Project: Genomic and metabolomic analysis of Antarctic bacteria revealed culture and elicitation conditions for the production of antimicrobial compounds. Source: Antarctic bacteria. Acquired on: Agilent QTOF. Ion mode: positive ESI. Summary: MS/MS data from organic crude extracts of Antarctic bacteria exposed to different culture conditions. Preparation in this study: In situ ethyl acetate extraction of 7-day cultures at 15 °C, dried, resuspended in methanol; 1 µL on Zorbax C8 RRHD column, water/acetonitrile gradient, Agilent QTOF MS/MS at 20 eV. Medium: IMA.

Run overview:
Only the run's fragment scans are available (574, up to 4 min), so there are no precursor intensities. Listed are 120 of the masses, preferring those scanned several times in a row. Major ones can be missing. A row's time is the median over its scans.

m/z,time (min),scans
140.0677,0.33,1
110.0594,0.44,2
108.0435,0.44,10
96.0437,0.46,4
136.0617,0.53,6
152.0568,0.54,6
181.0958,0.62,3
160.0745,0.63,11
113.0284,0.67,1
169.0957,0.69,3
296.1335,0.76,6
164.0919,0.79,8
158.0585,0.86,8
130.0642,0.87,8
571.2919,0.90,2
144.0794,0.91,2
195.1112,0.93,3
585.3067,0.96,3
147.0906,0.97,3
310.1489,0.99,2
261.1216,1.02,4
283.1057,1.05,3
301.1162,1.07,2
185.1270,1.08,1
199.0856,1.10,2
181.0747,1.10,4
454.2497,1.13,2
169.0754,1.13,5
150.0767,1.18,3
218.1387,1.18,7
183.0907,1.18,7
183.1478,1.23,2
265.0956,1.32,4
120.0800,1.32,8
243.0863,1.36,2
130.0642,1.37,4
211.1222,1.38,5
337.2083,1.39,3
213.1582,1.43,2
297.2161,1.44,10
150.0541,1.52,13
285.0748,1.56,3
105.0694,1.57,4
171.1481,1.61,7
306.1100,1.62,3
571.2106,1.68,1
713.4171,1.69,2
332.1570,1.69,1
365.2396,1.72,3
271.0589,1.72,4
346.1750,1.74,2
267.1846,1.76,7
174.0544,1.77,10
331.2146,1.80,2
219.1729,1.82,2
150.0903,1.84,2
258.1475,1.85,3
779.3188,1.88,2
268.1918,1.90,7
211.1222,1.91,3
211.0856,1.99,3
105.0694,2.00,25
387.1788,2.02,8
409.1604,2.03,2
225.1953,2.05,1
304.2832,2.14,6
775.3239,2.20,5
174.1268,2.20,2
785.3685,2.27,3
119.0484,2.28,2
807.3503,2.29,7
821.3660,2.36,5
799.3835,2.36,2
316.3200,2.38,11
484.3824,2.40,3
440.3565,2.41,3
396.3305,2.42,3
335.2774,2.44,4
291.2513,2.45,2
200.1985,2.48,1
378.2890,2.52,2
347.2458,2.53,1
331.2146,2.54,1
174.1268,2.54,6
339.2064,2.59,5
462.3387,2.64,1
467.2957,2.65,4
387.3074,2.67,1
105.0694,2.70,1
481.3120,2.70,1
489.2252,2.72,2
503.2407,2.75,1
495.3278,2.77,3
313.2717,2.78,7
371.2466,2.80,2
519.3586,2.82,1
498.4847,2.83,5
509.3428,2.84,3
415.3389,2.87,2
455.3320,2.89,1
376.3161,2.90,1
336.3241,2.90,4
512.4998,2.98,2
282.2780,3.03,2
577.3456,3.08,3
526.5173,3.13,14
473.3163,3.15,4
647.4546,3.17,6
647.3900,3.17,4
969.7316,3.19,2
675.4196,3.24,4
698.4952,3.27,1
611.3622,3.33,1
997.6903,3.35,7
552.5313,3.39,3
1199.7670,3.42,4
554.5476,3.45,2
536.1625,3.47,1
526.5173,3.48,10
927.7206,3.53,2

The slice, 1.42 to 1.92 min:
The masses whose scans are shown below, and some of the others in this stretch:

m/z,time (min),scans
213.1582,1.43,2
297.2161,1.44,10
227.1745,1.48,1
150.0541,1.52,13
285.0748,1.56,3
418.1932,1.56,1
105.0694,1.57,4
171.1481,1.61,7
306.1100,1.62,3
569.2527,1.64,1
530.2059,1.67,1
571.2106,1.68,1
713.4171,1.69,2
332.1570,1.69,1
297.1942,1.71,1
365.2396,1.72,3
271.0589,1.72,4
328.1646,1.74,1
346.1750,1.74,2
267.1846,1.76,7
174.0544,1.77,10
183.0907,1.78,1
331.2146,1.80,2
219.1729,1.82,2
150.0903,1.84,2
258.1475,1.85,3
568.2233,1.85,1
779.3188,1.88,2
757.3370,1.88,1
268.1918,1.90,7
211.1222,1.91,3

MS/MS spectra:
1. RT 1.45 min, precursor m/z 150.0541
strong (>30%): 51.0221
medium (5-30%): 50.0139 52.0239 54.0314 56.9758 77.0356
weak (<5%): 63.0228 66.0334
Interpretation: Composition C8H8NO2+; not identified further. Confidence 1.00.

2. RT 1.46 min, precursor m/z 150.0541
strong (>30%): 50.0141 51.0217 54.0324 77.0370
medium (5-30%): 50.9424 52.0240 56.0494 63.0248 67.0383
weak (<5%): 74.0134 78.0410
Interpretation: Assigned product ions: 77.0370 C6H5+, 54.0324 C3H4N+, 51.0217 C4H3+. Composition C8H8NO2+; not identified further. Confidence 1.00.

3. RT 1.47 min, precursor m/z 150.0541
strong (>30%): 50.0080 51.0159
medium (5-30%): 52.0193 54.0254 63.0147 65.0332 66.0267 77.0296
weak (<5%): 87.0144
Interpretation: Best ion formula, uncertain: C8H8NO2+. Much of the strong signal is not assigned to this ion.

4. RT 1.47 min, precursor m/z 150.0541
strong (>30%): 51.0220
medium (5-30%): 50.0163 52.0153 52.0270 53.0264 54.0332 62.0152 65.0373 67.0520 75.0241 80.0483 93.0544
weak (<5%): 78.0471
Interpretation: Fragment formulas: 80.0483 C5H6N+, 65.0373 C5H5+, 54.0332 C3H4N+, 51.0220 C4H3+. Composition C8H8NO2+; not identified further. Confidence 1.00.

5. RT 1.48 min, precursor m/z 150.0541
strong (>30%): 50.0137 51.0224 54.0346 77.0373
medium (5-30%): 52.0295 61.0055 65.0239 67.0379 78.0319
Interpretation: Fragments: 54.0346 C3H4N+, 51.0224 C4H3+. Composition C8H8NO2+; not identified further. Confidence 0.97.

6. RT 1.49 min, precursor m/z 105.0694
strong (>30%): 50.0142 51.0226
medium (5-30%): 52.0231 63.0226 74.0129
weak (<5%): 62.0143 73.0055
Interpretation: Assigned product ions: 63.0226 C5H3+, 51.0226 C4H3+. Composition C8H9+; not identified further. Confidence 1.00.

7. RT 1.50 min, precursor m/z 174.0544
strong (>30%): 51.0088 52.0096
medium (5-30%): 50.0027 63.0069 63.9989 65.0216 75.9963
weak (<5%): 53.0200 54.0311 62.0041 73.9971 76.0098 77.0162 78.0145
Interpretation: Likely formula C10H7NO2 ([M+H]+, ion C10H8NO2+). A better scan would help confirm this. Confidence 0.75.
Possible structures for C10H7NO2 [M+H]+ (probability): 4-quinolinecarboxylic acid, O=C(O)c1ccnc2ccccc12 0.13; quinolin-1-ium-1-carboxylic acid, O=C([O-])[n+]1cccc2ccccc21 0.06; O=c1oc2cccc3c2n1CC=C3 0.04; not listed 0.77

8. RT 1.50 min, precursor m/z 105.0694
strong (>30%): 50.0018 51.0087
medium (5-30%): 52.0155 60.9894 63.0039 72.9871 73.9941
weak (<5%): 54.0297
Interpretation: Best ion formula, uncertain: C8H9+. Much of the strong signal is not assigned to this ion.

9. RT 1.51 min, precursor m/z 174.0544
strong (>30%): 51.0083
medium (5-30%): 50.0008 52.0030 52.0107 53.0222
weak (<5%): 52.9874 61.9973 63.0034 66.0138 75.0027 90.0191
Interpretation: Composition C10H8NO2+; not identified further. A better scan would help confirm this. Much of the strong signal is not assigned to this ion.

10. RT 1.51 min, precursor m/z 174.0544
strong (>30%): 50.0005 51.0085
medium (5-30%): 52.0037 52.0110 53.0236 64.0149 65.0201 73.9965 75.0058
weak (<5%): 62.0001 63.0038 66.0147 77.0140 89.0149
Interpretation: Composition C10H8NO2+; not identified further. A better scan would help confirm this. Much of the strong signal is not assigned to this ion.

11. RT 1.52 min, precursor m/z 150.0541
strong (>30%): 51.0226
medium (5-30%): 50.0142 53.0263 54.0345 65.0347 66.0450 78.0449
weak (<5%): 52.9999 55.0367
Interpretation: Peaks explained: 54.0345 C3H4N+, 51.0226 C4H3+. Composition C8H8NO2+; not identified further. Confidence 1.00.

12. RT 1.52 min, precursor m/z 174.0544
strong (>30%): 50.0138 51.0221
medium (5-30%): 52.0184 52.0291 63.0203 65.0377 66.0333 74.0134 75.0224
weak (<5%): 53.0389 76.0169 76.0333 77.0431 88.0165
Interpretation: Best ion formula, uncertain: C10H8NO2+. A better scan would help confirm this. Confidence 0.86.

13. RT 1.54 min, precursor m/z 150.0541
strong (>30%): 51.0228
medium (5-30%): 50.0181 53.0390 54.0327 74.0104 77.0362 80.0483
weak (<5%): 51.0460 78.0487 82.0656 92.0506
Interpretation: Fragments: 80.0483 C5H6N+, 54.0327 C3H4N+, 53.0390 C4H5+, 51.0228 C4H3+. Composition C8H8NO2+; not identified further. Confidence 1.00.

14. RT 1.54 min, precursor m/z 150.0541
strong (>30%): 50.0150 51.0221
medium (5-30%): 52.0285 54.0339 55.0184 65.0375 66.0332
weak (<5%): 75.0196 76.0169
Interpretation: Fragment formulas: 66.0332 C4H4N+, 65.0375 C5H5+, 55.0184 C3H3O+, 54.0339 C3H4N+, 51.0221 C4H3+. Composition C8H8NO2+; not identified further. Confidence 1.00.

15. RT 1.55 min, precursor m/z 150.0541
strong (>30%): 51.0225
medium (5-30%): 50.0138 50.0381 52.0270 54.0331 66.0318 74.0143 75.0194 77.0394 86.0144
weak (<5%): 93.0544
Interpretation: Fragment formulas: 77.0394 C6H5+, 54.0331 C3H4N+, 51.0225 C4H3+. Composition C8H8NO2+; not identified further. Confidence 1.00.

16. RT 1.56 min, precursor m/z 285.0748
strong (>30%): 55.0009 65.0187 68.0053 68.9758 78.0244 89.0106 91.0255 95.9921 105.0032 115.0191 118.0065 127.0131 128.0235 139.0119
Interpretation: Composition C16H13O5+; not identified further. A better scan would help confirm this. Much of the strong signal is not assigned to this ion.

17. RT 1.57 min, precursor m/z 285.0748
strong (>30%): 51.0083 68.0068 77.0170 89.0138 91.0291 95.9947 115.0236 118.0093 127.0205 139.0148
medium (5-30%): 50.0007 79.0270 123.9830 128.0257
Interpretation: Composition C16H13O5+; not identified further. A better scan would help confirm this. Much of the strong signal is not assigned to this ion.

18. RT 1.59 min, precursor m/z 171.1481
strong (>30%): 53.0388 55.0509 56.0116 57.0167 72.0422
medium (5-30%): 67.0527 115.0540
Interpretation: Composition C9H19N2O+; not identified further. A better scan would help confirm this. Much of the strong signal is not assigned to this ion.

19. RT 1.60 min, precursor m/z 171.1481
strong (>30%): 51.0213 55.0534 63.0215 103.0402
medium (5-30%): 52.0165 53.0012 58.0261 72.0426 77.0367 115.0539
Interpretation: Peaks explained: 72.0426 C3H6NO+, 63.0215 C5H3+, 55.0534 C4H7+, 51.0213 C4H3+. Likely formula C9H18N2O ([M+H]+, ion C9H19N2O+). Confidence 0.85.

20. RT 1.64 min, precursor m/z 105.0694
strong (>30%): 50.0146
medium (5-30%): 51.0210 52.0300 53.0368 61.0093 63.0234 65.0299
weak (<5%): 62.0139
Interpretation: Assigned ions: 63.0234 C5H3+, 53.0368 C4H5+. Composition C8H9+; not identified further. Confidence 1.00.

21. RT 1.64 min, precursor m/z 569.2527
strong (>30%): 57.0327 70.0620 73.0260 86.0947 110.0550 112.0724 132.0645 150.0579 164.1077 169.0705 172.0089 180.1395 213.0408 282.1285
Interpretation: Low-mass fragments fit 132.0645 C5H10NO3+, 86.0947 C5H12N+, 57.0327 C3H5O+. Often a marker: 86.0947 (leucine or isoleucine immonium); isomers are possible. No confident formula. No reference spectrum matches.

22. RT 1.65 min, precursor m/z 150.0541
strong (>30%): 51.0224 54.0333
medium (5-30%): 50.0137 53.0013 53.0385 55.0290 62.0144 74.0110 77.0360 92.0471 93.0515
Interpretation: Assigned ions: 54.0333 C3H4N+, 51.0224 C4H3+. Composition C8H8NO2+; not identified further. Confidence 1.00.

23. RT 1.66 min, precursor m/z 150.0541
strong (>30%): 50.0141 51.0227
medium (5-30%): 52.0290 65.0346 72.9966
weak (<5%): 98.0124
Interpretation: Composition C8H8NO2+; not identified further. Confidence 0.99.

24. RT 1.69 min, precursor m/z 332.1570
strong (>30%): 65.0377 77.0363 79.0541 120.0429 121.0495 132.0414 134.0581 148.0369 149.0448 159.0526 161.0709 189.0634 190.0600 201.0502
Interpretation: Low-mass fragments fit 79.0541 C6H7+. No confident formula. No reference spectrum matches.

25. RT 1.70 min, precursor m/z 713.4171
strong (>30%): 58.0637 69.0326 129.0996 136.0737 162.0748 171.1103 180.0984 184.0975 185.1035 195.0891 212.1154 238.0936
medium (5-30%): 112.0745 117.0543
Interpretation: Low-mass fragments fit 117.0543 C5H9O3+, 58.0637 C3H8N+. No confident formula. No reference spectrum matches.

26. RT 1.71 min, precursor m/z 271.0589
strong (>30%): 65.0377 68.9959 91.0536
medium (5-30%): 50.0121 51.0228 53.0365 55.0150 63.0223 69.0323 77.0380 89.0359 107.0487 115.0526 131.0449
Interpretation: Peaks explained: 68.9959 C3HO2+, 65.0377 C5H5+. Composition C15H11O5+; not identified further. Confidence 1.00.

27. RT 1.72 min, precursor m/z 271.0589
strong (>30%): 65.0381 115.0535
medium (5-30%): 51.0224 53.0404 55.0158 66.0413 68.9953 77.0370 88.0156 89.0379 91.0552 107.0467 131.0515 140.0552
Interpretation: Assigned ions: 115.0535 C9H7+, 91.0552 C7H7+, 65.0381 C5H5+. Composition C15H11O5+; not identified further. Confidence 1.00.

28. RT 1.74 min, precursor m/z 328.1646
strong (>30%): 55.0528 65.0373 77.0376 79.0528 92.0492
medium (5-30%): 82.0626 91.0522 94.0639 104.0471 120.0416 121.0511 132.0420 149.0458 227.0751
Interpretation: Composition C18H22N3O3+; not identified further. This ion alone may not settle the call. Confidence 0.90.

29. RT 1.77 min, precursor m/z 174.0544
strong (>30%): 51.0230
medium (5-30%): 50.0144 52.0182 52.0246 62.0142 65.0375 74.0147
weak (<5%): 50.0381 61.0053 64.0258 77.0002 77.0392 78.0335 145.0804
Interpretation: Best ion formula, uncertain: C10H8NO2+. This ion alone may not settle the call. Confidence 0.71.

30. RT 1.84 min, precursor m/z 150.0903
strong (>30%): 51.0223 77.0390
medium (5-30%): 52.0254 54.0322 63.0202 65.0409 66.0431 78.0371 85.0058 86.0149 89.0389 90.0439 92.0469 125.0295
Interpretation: Fragment formulas: 77.0390 C6H5+, 51.0223 C4H3+. Likely formula C9H11NO ([M+H]+, ion C9H12NO+). Confidence 0.93.
Possible structures for C9H11NO [M+H]+ (probability): 4-(Dimethylamino)benzaldehyde, CN(C)c1ccc(C=O)cc1 0.22; 5-acetyl-2,3-dihydro-1H-pyrrolizine, CC(=O)c1ccc2n1CCC2 0.05; not listed 0.73

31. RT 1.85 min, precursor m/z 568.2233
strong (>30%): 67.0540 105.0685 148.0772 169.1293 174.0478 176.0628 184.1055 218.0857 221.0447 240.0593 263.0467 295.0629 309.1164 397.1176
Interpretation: No confident formula. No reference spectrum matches.

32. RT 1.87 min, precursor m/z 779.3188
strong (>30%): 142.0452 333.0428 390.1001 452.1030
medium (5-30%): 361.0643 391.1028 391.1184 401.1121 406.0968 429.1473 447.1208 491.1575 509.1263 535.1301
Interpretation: Likely formula C36H48N6O12 ([M+Na]+, ion C36H48N6NaO12+). This ion alone may not settle the call. Confidence 0.78.

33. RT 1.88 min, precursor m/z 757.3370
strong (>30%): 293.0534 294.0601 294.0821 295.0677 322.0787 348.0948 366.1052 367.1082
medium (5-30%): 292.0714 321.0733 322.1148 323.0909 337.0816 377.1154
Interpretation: Comes out with scan 32, and together they fit one molecule, C36H48N6O12, as [M+Na]+ there and [M+H]+ here. So this ion is probably C36H49N6O12+.
Possible structures for C36H48N6O12 [M+H]+ (probability): COC(=O)C(NC(=O)C(NC(=O)c1c2nc3c(C(=O)NC(C(=O)NC(C(=O)OC)C(C)C)C(C)O)ccc(C)c3oc-2c(C)c(=O)c1N)C(C)O)C(C)C 0.45; not listed 0.55

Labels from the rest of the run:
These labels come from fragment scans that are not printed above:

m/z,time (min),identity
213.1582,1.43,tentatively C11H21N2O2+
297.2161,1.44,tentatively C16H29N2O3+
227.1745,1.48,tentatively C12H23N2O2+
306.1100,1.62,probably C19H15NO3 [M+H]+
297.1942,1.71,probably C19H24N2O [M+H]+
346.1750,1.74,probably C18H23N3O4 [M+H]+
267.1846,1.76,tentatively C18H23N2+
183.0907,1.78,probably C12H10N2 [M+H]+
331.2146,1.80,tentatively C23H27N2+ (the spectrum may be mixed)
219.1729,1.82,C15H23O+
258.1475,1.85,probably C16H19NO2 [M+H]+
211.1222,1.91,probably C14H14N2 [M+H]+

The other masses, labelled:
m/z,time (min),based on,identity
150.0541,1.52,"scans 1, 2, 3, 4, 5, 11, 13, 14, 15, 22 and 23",C8H8NO2+
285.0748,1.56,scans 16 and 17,probably C16H13O5+ (the spectrum may be mixed)
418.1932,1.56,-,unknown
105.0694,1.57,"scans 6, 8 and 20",C8H9+
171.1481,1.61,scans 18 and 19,probably C9H18N2O [M+H]+
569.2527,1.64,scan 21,unknown
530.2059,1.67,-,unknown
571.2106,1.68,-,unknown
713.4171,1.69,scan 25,unknown
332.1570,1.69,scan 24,unknown
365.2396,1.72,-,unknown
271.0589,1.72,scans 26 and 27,C15H11O5+
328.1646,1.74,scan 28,probably C18H22N3O3+
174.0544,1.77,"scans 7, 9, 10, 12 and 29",probably C10H7NO2 [M+H]+
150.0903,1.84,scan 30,probably C9H11NO [M+H]+
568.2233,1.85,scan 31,unknown
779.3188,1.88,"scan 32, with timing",probably [M+Na]+ of the molecule that gives 757.3370 (C36H48N6O12)
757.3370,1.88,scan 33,probably C36H48N6O12 [M+H]+
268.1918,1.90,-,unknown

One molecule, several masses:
- At 1.88 min, 2 masses probably come from one molecule, C36H48N6O12: 757.3370 [M+H]+ and 779.3188 [M+Na]+.